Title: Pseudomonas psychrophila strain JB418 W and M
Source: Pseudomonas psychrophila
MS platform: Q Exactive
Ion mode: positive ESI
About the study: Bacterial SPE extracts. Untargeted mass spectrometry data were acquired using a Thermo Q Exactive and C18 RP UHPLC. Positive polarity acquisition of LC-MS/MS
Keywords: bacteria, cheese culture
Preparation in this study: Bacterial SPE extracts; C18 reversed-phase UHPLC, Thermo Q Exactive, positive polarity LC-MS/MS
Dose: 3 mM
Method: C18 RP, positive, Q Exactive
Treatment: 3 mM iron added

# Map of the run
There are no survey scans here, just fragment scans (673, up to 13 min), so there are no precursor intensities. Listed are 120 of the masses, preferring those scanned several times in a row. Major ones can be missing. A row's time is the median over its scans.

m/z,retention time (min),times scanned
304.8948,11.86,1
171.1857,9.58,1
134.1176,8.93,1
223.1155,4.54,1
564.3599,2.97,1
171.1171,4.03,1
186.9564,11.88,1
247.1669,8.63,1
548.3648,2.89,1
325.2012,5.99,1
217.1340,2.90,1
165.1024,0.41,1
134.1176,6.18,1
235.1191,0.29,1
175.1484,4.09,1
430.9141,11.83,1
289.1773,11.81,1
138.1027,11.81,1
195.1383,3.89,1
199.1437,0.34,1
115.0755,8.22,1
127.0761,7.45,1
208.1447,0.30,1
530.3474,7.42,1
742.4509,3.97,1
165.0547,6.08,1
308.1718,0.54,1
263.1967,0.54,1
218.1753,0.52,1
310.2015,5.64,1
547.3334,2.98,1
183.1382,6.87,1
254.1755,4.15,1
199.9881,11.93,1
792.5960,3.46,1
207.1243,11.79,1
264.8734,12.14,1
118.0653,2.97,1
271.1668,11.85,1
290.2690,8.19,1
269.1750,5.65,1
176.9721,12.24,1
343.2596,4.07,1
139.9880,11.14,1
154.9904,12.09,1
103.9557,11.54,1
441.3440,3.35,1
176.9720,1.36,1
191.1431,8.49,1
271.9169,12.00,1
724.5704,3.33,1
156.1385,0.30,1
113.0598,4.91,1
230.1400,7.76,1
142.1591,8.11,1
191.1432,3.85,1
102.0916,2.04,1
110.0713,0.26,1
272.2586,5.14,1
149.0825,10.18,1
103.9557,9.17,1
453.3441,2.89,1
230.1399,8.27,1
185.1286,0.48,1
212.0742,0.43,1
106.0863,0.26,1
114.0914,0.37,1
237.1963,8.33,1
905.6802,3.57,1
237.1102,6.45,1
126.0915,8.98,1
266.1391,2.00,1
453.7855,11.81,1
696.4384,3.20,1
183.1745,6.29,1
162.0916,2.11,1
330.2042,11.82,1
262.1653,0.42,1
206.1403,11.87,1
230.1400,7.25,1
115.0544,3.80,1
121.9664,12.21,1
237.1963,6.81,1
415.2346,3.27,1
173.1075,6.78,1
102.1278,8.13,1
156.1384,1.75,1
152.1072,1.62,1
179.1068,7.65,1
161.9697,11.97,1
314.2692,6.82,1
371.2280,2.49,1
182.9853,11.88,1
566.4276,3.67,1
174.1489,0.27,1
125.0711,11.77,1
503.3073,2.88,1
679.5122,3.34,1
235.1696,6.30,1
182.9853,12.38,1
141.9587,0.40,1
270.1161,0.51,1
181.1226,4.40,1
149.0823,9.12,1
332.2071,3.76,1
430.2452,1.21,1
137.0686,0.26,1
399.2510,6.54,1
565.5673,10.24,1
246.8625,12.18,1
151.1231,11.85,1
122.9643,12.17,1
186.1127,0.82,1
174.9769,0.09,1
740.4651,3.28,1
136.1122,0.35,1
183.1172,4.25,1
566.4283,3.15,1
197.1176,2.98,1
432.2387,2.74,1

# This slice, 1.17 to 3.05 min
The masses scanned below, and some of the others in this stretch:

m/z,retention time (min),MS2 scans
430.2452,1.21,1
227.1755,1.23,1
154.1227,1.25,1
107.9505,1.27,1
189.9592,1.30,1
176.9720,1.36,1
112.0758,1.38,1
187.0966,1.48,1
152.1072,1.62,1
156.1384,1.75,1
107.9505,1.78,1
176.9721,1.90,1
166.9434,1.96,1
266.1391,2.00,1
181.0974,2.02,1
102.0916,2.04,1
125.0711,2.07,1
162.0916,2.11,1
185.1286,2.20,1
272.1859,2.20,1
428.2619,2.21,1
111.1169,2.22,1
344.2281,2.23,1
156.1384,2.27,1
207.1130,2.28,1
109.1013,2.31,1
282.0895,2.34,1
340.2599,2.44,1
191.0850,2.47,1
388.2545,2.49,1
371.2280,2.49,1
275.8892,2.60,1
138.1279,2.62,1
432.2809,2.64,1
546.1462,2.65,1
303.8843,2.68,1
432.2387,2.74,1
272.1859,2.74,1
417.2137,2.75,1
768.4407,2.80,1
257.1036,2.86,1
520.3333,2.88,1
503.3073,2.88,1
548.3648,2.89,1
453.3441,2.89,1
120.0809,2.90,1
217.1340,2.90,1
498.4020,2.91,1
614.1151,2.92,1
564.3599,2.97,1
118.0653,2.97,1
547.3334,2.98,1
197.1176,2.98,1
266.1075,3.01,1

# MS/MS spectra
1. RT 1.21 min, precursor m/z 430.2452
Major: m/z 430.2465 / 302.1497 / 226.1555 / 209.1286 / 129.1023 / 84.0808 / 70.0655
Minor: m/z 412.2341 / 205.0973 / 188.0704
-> [M+H]+ of C22H31N5O4; probably NCCCCC(N)C(=O)N1CCCC1C(=O)NC(Cc1c[nH]c2ccccc12)C(=O)O or a near isomer. Confidence 0.75.
Assigned peaks:
- 70.0655 C4H8N+
- 84.0808 C5H10N+
- 129.1023 C6H13N2O+
- 188.0704 C11H10NO2+
- 205.0973 C11H13N2O2+
- 209.1286 C11H17N2O2+
- 226.1555 C11H20N3O2+
- 302.1497 C16H20N3O3+
- 412.2341 C22H30N5O3+ (H2O lost)
- 430.2465 C22H32N5O4+ (precursor)

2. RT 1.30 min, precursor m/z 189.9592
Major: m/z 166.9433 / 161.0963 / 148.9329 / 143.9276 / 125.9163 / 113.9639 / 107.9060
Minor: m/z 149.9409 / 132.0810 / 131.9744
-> Likely inorganic or metal-containing ion. Confidence 0.80.

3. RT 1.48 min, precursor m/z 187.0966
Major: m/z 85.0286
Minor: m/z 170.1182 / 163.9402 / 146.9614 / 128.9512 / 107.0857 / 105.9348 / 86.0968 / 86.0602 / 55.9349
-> Ion formula probably C9H15O4+. Confidence 0.65.
Assigned peaks:
- 85.0286 C4H5O2+
- 107.0857 C8H11+ (CH4O4 lost)

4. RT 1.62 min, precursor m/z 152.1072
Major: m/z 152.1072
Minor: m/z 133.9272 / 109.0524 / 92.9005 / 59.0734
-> Likely formula C9H13NO ([M+H]+, ion C9H14NO+).

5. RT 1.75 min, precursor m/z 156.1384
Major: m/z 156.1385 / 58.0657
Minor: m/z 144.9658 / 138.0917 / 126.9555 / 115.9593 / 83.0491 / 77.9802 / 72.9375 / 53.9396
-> [M+H]+ of C9H17NO; a weak lead is Triacetonamine, CC1(C)CC(=O)CC(C)(C)N1 or something close to it. Confidence 0.67.
Candidates for C9H17NO [M+H]+, with the chance of each:
- Triacetonamine, CC1(C)CC(=O)CC(C)(C)N1: 37%
- not listed: 63%
Assigned peaks:
- 58.0657 C3H8N+ (C6H10O lost)
- 83.0491 C5H7O+ (C4H11N lost)
- 156.1385 C9H18NO+ (precursor)

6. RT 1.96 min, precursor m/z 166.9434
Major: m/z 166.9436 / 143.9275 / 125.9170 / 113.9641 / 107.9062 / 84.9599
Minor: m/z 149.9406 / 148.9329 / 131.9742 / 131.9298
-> Likely inorganic or metal-containing ion. Confidence 0.80.

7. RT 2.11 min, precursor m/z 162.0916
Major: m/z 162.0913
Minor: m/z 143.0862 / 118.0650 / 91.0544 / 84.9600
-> Likely formula C10H11NO ([M+H]+, ion C10H12NO+). Confidence 0.90.
Assigned peaks:
- 91.0544 C7H7+ (C3H5NO lost)
- 118.0650 C8H8N+ (C2H4O lost)
- 162.0913 C10H12NO+ (precursor)

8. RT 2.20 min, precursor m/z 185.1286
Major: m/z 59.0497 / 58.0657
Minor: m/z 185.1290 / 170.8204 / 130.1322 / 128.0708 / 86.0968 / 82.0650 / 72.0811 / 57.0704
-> Likely formula C9H16N2O2 ([M+H]+, ion C9H17N2O2+). Confidence 0.72.
Candidates for C9H16N2O2 [M+H]+, with the chance of each:
- 3,3-dimethyl-6-propan-2-ylpiperazine-2,5-dione, CC(C)C1NC(=O)C(C)(C)NC1=O: 17%
- not listed: 83%
Assigned peaks:
- 58.0657 C3H8N+
- 59.0497 C3H7O+
- 72.0811 C4H10N+
- 82.0650 C5H8N+
- 86.0968 C5H12N+ (C4H5NO2 lost)
- 128.0708 C6H10NO2+ (C3H7N lost)
- 185.1290 C9H17N2O2+ (precursor)

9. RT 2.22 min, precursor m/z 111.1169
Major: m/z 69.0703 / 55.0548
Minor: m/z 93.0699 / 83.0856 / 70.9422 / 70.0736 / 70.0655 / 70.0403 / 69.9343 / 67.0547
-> Likely formula C8H16O ([M+H-H2O]+, ion C8H15+). This scan alone may not settle the call. Confidence 0.83.
Candidates for C8H16O [M+H-H2O]+, with the chance of each:
- 1-Octen-3-ol, C=CC(O)CCCCC: 8%
- 2-Octen-4-ol, CC=CC(O)CCCC: 5%
- 3-methylhept-1-en-3-ol, C=CC(C)(O)CCCC: 3%
- not listed: 84%
Assigned peaks:
- 55.0548 C4H7+ (C4H8 lost)
- 69.0703 C5H9+ (C3H6 lost)

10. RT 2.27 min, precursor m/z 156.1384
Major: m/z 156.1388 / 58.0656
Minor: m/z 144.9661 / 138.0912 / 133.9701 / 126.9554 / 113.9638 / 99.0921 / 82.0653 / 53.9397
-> [M+H]+ of C9H17NO; a weak lead is Triacetonamine, CC1(C)CC(=O)CC(C)(C)N1 or something close to it. Confidence 0.66.
Candidates for C9H17NO [M+H]+, with the chance of each:
- Triacetonamine, CC1(C)CC(=O)CC(C)(C)N1: 37%
- not listed: 63%
Assigned peaks:
- 58.0656 C3H8N+ (C6H10O lost)
- 82.0653 C5H8N+ (C4H10O lost)
- 156.1388 C9H18NO+ (precursor)

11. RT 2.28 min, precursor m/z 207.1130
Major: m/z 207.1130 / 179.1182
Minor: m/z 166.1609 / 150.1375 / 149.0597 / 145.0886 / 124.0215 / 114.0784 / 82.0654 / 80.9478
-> Composition C11H15N2O2+; not identified further. Confidence 0.98.
Assigned peaks:
- 82.0654 C5H8N+
- 149.0597 C9H9O2+ (C2H6N2 lost)
- 179.1182 C10H15N2O+ (CO lost)
- 207.1130 C11H15N2O2+ (precursor)

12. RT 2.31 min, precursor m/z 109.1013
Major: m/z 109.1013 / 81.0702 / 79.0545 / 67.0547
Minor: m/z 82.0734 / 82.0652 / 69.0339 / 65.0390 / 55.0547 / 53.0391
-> Composition C8H13+; not identified further. Confidence 1.00.
Assigned peaks:
- 53.0391 C4H5+ (C4H8 lost)
- 55.0547 C4H7+ (C4H6 lost)
- 65.0390 C5H5+ (C3H8 lost)
- 67.0547 C5H7+ (C3H6 lost)
- 79.0545 C6H7+ (C2H6 lost)
- 81.0702 C6H9+ (C2H4 lost)
- 109.1013 C8H13+ (precursor)

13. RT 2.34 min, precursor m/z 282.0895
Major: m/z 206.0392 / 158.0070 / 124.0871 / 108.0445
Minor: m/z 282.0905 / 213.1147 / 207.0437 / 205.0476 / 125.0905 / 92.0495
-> Small ions: 124.0871 C6H10N3+, 108.0445 C6H6NO+, 92.0495 C6H6N+. No confident formula. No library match.

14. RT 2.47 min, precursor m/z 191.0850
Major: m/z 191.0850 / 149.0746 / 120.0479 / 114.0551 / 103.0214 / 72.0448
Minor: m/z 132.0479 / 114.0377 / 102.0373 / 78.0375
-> Likely formula C7H14N2O2S ([M+H]+, ion C7H15N2O2S+). Confidence 0.90.
Candidates for C7H14N2O2S [M+H]+, with the chance of each:
- S-[2-(3-aminopropanoylamino)ethyl] ethanethioate, CC(=O)SCCNC(=O)CCN: 38%
- CC(=O)NCCC(=O)SCCN (in silico): 4%
- not listed: 58%
Assigned peaks:
- 72.0448 C3H6NO+
- 78.0375 C2H8NS+
- 102.0373 C4H8NS+ (C3H7NO2 lost)
- 103.0214 C4H7OS+ (C3H8N2O lost)
- 114.0377 C5H8NS+ (C2H7NO2 lost)
- 114.0551 C5H8NO2+ (C2H7NS lost)
- 120.0479 C4H10NOS+ (C3H5NO lost)
- 132.0479 C5H10NOS+ (C2H5NO lost)
- 149.0746 C5H13N2OS+ (C2H2O lost)
- 191.0850 C7H15N2O2S+ (precursor)

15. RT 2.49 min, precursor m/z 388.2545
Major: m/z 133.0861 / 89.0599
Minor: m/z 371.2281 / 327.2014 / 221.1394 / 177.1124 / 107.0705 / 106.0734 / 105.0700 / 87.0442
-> [M+NH4]+ of C16H34O9, probably Octaethylene glycol, OCCOCCOCCOCCOCCOCCOCCOCCO. Confidence 0.90.
Candidates for C16H34O9 [M+NH4]+, with the chance of each:
- Octaethylene glycol, OCCOCCOCCOCCOCCOCCOCCOCCO: 90%
- not listed: 10%
Assigned peaks:
- 89.0599 C4H9O2+ (piece *CCOCCO)
- 105.0700 C8H9+
- 133.0861 C6H13O3+ (piece *CCOCCOCCO)
- 177.1124 C8H17O4+ (piece *CCOCCOCCOCCO)
- 371.2281 C16H35O9+ (NH3 lost)

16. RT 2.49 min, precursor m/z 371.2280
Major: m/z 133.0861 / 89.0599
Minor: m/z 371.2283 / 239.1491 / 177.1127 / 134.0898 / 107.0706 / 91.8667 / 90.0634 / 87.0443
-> Elutes with scan 15, and the two masses fit one molecule, C16H34O9, as [M+NH4]+ there and [M+H]+ here. The ion is then C16H35O9+.
Assigned peaks:
- 89.0599 C4H9O2+
- 133.0861 C6H13O3+
- 177.1127 C8H17O4+
- 371.2283 C16H35O9+ (precursor)

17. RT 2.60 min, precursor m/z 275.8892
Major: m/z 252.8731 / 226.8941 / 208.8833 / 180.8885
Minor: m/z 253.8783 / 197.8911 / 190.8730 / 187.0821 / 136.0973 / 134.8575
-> Likely inorganic or metal-containing ion. Confidence 0.80.

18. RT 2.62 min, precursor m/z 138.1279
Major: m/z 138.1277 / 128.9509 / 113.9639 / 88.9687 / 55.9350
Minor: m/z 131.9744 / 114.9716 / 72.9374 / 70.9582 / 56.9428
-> Composition C9H16N+; not identified further. Possibly formed in the source. Much of the strong signal is not assigned to this ion.

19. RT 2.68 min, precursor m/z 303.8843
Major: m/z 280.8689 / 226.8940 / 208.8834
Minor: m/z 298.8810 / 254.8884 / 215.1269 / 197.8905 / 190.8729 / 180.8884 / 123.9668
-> Likely inorganic or metal-containing ion. Confidence 0.80.

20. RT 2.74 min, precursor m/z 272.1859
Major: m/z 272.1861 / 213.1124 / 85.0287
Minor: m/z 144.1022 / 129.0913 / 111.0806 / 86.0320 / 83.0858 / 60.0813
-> acylcarnitine; CAR 7:1; C14H25NO4; [M+H]+. Double-bond position and branching are not determined.
Assigned peaks:
- 60.0813 C3H10N+
- 83.0858 C6H11+
- 85.0287 C4H5O2+
- 111.0806 C7H11O+
- 213.1124 C11H17O4+ (C3H9N lost)
- 272.1861 C14H26NO4+ (precursor)

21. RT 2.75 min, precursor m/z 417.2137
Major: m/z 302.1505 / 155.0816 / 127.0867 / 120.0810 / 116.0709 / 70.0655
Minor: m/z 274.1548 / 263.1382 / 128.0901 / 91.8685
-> Likely formula C21H28N4O5 ([M+H]+, ion C21H29N4O5+). Confidence 1.00.
Candidates for C21H28N4O5 [M+H]+, with the chance of each:
- NCC(=O)N1CCCC1C(=O)NC(Cc1ccccc1)C(=O)N1CCCC1C(=O)O (in silico): 21%
- not listed: 79%
Assigned peaks:
- 70.0655 C4H8N+
- 116.0709 C5H10NO2+
- 120.0810 C8H10N+
- 127.0867 C6H11N2O+
- 155.0816 C7H11N2O2+
- 274.1548 C15H20N3O2+
- 302.1505 C16H20N3O3+

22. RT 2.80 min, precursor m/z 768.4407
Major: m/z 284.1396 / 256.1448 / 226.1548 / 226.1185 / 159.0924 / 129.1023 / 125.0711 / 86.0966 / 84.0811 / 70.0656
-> [M+H]+ of C38H57N9O8; a weak lead is CC(C)CC(NC(=O)C(CCC(N)=O)NC(=O)C1CCCN1C(=O)C(N)CCCCN)C(=O)NC(Cc1c[nH]c2ccccc12)C(=O)N1CCCC1C(=O)O or something close to it. Confidence 0.52.
Assigned peaks:
- 70.0656 C4H8N+
- 84.0811 C5H10N+
- 86.0966 C5H12N+
- 125.0711 C6H9N2O+
- 129.1023 C6H13N2O+
- 159.0924 C10H11N2+
- 226.1185 C10H16N3O3+
- 226.1548 C11H20N3O2+
- 256.1448 C15H18N3O+
- 284.1396 C16H18N3O2+

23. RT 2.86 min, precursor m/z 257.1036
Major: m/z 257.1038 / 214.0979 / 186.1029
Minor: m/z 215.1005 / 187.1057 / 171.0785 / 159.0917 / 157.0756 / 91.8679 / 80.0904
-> [M+H]+ of C13H12N4O2, probably Lumiflavin, Cc1cc2nc3c(O)nc(=O)nc-3n(C)c2cc1C. Confidence 0.82.
Candidates for C13H12N4O2 [M+H]+, with the chance of each:
- Lumiflavin, Cc1cc2nc3c(O)nc(=O)nc-3n(C)c2cc1C: 82%
- not listed: 18%
Assigned peaks:
- 186.1029 C11H12N3+ (C2HNO2 lost)
- 214.0979 C12H12N3O+ (HNCO lost)
- 257.1038 C13H13N4O2+ (precursor)

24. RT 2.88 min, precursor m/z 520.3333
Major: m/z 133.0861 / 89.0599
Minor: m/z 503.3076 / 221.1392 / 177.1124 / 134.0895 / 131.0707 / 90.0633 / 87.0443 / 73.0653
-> undecaethylene glycol, C22H46O12, [M+NH4]+, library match (level 2). SMILES O(CCOCCOCCO)CCOCCOCCOCCOCCOCCOCCOCCO.
Assigned peaks:
- 73.0653 C4H9O+
- 87.0443 C4H7O2+
- 89.0599 C4H9O2+ (piece *CCOCCO)
- 131.0707 C6H11O3+
- 133.0861 C6H13O3+ (piece *CCOCCOCCO)
- 177.1124 C8H17O4+ (piece *CCOCCOCCOCCO)
- 221.1392 C10H21O5+ (piece *CCOCCOCCOCCOCCO)
- 503.3076 C22H47O12+ (NH3 lost)

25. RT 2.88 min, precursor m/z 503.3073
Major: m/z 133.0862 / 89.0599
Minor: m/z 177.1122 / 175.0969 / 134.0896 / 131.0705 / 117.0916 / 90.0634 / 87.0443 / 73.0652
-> Elutes with scan 24, and together they fit one molecule, C22H46O12, as [M+NH4]+ there and [M+H]+ here. undecaethylene glycol, C22H46O12, [M+H]+, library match (level 2). SMILES OCCOCCOCCOCCOCCOCCOCCOCCOCCOCCOCCO.
Assigned peaks:
- 87.0443 C4H7O2+
- 89.0599 C4H9O2+ (piece *CCOCCO)
- 117.0916 C6H13O2+
- 131.0705 C6H11O3+
- 133.0862 C6H13O3+ (piece *CCOCCOCCO)
- 175.0969 C8H15O4+
- 177.1122 C8H17O4+ (piece *CCOCCOCCOCCO)

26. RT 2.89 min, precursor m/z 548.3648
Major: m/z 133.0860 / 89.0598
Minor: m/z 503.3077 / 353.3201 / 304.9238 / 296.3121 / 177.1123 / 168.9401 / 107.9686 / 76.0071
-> Likely formula C24H50O12 ([M+NH4]+, ion C24H54NO12+). Confidence 0.91.
Candidates for C24H50O12 [M+NH4]+, with the chance of each:
- CCOCCOCCOCCOCCOCCOCCOCCOCCOCCOCCOCCO (in silico): 13%
- not listed: 87%
Assigned peaks:
- 89.0598 C4H9O2+
- 133.0860 C6H13O3+
- 177.1123 C8H17O4+
- 503.3077 C22H47O12+ (C2H7N lost)

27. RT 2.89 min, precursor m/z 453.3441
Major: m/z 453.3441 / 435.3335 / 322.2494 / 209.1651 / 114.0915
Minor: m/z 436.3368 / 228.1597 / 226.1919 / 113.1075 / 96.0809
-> Composition C24H45N4O4+; not identified further. Confidence 0.99.
Assigned peaks:
- 96.0809 C6H10N+
- 113.1075 C6H13N2+
- 114.0915 C6H12NO+
- 209.1651 C12H21N2O+
- 226.1919 C12H24N3O+
- 228.1597 C12H22NO3+
- 322.2494 C18H32N3O2+
- 435.3335 C24H43N4O3+ (H2O lost)
- 453.3441 C24H45N4O4+ (precursor)

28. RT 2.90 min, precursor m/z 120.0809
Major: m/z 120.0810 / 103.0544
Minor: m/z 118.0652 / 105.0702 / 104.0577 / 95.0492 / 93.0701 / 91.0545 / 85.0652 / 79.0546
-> Composition C8H10N+; not identified further. Confidence 1.00.
Assigned peaks:
- 91.0545 C7H7+ (CH3N lost)
- 93.0701 C7H9+ (HCN lost)
- 103.0544 C8H7+ (NH3 lost)
- 120.0810 C8H10N+ (precursor)

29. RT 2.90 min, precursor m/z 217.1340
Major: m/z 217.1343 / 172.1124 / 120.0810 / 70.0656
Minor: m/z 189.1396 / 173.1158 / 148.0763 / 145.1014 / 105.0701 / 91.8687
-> Likely formula C13H16N2O ([M+H]+, ion C13H17N2O+). Confidence 0.74.
Assigned peaks:
- 70.0656 C4H8N+
- 105.0701 C8H9+
- 120.0810 C8H10N+ (C5H7NO lost)
- 148.0763 C9H10NO+ (C4H7N lost)
- 172.1124 C12H14N+ (CH3NO lost)
- 189.1396 C12H17N2+ (CO lost)
- 217.1343 C13H17N2O+ (precursor)

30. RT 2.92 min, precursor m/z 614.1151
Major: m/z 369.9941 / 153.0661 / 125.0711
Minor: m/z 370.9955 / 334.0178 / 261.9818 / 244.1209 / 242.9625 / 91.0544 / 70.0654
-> Small ions: 153.0661 C7H9N2O2+, 125.0711 C6H9N2O+, 91.0544 C7H7+. Formula candidates: C20H30N3O15P2+, score 0.11. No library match.

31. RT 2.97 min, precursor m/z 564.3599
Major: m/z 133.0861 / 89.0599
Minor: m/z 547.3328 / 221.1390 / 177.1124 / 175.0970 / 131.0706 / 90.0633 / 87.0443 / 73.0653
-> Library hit: dodecaethylene glycol; C24H50O13; [M+NH4]+; OCCOCCOCCOCCOCCOCCOCCOCCOCCOCCOCCOCCO.
Assigned peaks:
- 73.0653 C4H9O+
- 87.0443 C4H7O2+
- 89.0599 C4H9O2+ (piece *CCOCCO)
- 131.0706 C6H11O3+
- 133.0861 C6H13O3+ (piece *CCOCCOCCO)
- 175.0970 C8H15O4+
- 177.1124 C8H17O4+ (piece *CCOCCOCCOCCO)
- 221.1390 C10H21O5+ (piece *CCOCCOCCOCCOCCO)
- 547.3328 C24H51O13+ (NH3 lost)

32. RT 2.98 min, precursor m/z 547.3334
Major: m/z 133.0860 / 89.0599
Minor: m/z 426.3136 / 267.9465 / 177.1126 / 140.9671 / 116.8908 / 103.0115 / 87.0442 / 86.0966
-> Comes out with scan 31, and together they fit one molecule, C24H50O13, as [M+NH4]+ there and [M+H]+ here. [M+H]+ of C24H50O13, probably dodecaethylene glycol, OCCOCCOCCOCCOCCOCCOCCOCCOCCOCCOCCOCCO. Confidence 0.83.
Candidates for C24H50O13 [M+H]+, with the chance of each:
- dodecaethylene glycol, OCCOCCOCCOCCOCCOCCOCCOCCOCCOCCOCCOCCO: 83%
- not listed: 17%
Assigned peaks:
- 87.0442 C4H7O2+
- 89.0599 C4H9O2+ (piece *CCOCCO)
- 133.0860 C6H13O3+ (piece *CCOCCOCCO)
- 177.1126 C8H17O4+ (piece *CCOCCOCCOCCO)

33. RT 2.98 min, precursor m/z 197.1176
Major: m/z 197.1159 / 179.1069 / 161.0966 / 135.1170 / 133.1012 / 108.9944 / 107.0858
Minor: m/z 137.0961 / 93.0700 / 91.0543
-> Neutral formula C11H16O3 ([M+H]+); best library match Loliolide, SMILES CC1(C)CC(O)CC2(C)OC(=O)C=C12. A positional isomer or stereoisomer could give the same spectrum.
Assigned peaks:
- 91.0543 C7H7+
- 93.0700 C7H9+
- 107.0858 C8H11+ (C3H6O3 lost)
- 133.1012 C10H13+ (CH2O2 + H2O lost)
- 135.1170 C10H15+ (CH2O3 lost)
- 137.0961 C9H13O+ (C2H4O2 lost)
- 161.0966 C11H13O+ (2 H2O lost)
- 179.1069 C11H15O2+ (H2O lost)
- 197.1159 C11H17O3+ (precursor)

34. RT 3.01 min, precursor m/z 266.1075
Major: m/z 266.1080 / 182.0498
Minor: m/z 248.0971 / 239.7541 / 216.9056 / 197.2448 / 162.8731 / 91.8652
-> [M+H]+ of C11H15N5OS; best candidate, uncertain: CSc1nc(NCC=C(C)CO)c2[nH]cnc2n1. Confidence 0.65.
Candidates for C11H15N5OS [M+H]+, with the chance of each:
- CSc1nc(NCC=C(C)CO)c2[nH]cnc2n1: 65%
- not listed: 35%
Assigned peaks:
- 182.0498 C6H8N5S+ (C5H8O lost)
- 248.0971 C11H14N5S+ (H2O lost)
- 266.1080 C11H16N5OS+ (precursor)

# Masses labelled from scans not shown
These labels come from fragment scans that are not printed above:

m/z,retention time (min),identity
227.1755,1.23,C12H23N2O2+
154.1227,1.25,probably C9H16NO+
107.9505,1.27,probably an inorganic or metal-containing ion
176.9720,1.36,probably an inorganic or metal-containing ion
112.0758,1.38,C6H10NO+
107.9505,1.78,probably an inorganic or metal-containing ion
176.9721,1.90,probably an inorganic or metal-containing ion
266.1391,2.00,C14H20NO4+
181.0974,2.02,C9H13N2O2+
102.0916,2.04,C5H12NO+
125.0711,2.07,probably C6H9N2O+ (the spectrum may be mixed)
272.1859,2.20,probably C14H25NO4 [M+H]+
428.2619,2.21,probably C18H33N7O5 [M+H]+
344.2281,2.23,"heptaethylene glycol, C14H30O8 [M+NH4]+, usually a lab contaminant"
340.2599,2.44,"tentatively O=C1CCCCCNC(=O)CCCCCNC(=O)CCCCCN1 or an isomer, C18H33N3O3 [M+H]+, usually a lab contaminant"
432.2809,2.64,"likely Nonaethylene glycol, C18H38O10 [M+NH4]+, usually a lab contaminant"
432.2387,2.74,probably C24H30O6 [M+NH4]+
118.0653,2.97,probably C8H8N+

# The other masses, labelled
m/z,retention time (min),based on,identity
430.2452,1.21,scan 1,"likely NCCCCC(N)C(=O)N1CCCC1C(=O)NC(Cc1c[nH]c2ccccc12)C(=O)O or an isomer, C22H31N5O4 [M+H]+"
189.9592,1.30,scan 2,probably an inorganic or metal-containing ion
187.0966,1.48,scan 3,tentatively C9H15O4+
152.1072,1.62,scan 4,probably C9H13NO [M+H]+
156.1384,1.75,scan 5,"tentatively Triacetonamine or an isomer, C9H17NO [M+H]+, usually a lab contaminant"
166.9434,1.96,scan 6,probably an inorganic or metal-containing ion
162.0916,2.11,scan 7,probably C10H11NO [M+H]+
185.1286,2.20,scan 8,probably C9H16N2O2 [M+H]+
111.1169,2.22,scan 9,probably C8H16O [M+H-H2O]+
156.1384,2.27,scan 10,"tentatively Triacetonamine or an isomer, C9H17NO [M+H]+, usually a lab contaminant"
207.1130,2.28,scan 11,C11H15N2O2+
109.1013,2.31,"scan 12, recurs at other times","C8H13+ (perhaps background, or a peak's tail)"
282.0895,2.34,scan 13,unassigned
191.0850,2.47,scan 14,probably C7H14N2O2S [M+H]+
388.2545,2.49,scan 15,"likely Octaethylene glycol, C16H34O9 [M+NH4]+, usually a lab contaminant"
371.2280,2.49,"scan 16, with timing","probably [M+H]+ of the molecule that gives 388.2545 (likely Octaethylene glycol), usually a lab contaminant"
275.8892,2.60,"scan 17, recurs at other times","probably an inorganic or metal-containing ion (perhaps background, or a peak's tail)"
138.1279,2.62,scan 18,probably C9H16N+ (the spectrum may be mixed)
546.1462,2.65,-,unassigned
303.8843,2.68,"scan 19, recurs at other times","probably an inorganic or metal-containing ion (perhaps background, or a peak's tail)"
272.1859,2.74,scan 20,"CAR 7:1, C14H25NO4 [M+H]+"
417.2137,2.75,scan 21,probably C21H28N4O5 [M+H]+
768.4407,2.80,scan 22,"tentatively CC(C)CC(NC(=O)C(CCC(N)=O)NC(=O)C1CCCN1C(=O)C(N)CCCCN)C(=O)NC(Cc1c[nH]c2ccccc12)C(=O)N1CCCC1C(=O)O or an isomer, C38H57N9O8 [M+H]+"
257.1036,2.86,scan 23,"likely Lumiflavin, C13H12N4O2 [M+H]+"
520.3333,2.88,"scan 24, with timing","probably [M+NH4]+ of the molecule that gives 503.3073 (putatively undecaethylene glycol), usually a lab contaminant"
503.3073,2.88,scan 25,"putatively undecaethylene glycol, C22H46O12 [M+H]+, usually a lab contaminant"
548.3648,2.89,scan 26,probably C24H50O12 [M+NH4]+
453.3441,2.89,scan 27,C24H45N4O4+
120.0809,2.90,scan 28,C8H10N+
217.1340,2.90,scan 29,probably C13H16N2O [M+H]+
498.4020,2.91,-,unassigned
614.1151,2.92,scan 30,unassigned
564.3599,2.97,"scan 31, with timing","probably [M+NH4]+ of the molecule that gives 547.3334 (likely dodecaethylene glycol), usually a lab contaminant"
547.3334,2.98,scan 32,"likely dodecaethylene glycol, C24H50O13 [M+H]+, usually a lab contaminant"
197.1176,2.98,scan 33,"putatively Loliolide, C11H16O3 [M+H]+"
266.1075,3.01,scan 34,"tentatively CSc1nc(NCC=C(C)CO)c2[nH]cnc2n1, C11H15N5OS [M+H]+"

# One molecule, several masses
- At 2.49 min, 2 masses probably come from one molecule, likely Octaethylene glycol (C16H34O9), usually a lab contaminant: 388.2545 [M+NH4]+ and 371.2280 [M+H]+.
- At 2.88 min, 2 masses probably come from one molecule, putatively undecaethylene glycol (C22H46O12), usually a lab contaminant: 503.3073 [M+H]+ and 520.3333 [M+NH4]+.
- At 2.98 min, 2 masses probably come from one molecule, likely dodecaethylene glycol (C24H50O13), usually a lab contaminant: 547.3334 [M+H]+ and 564.3599 [M+NH4]+.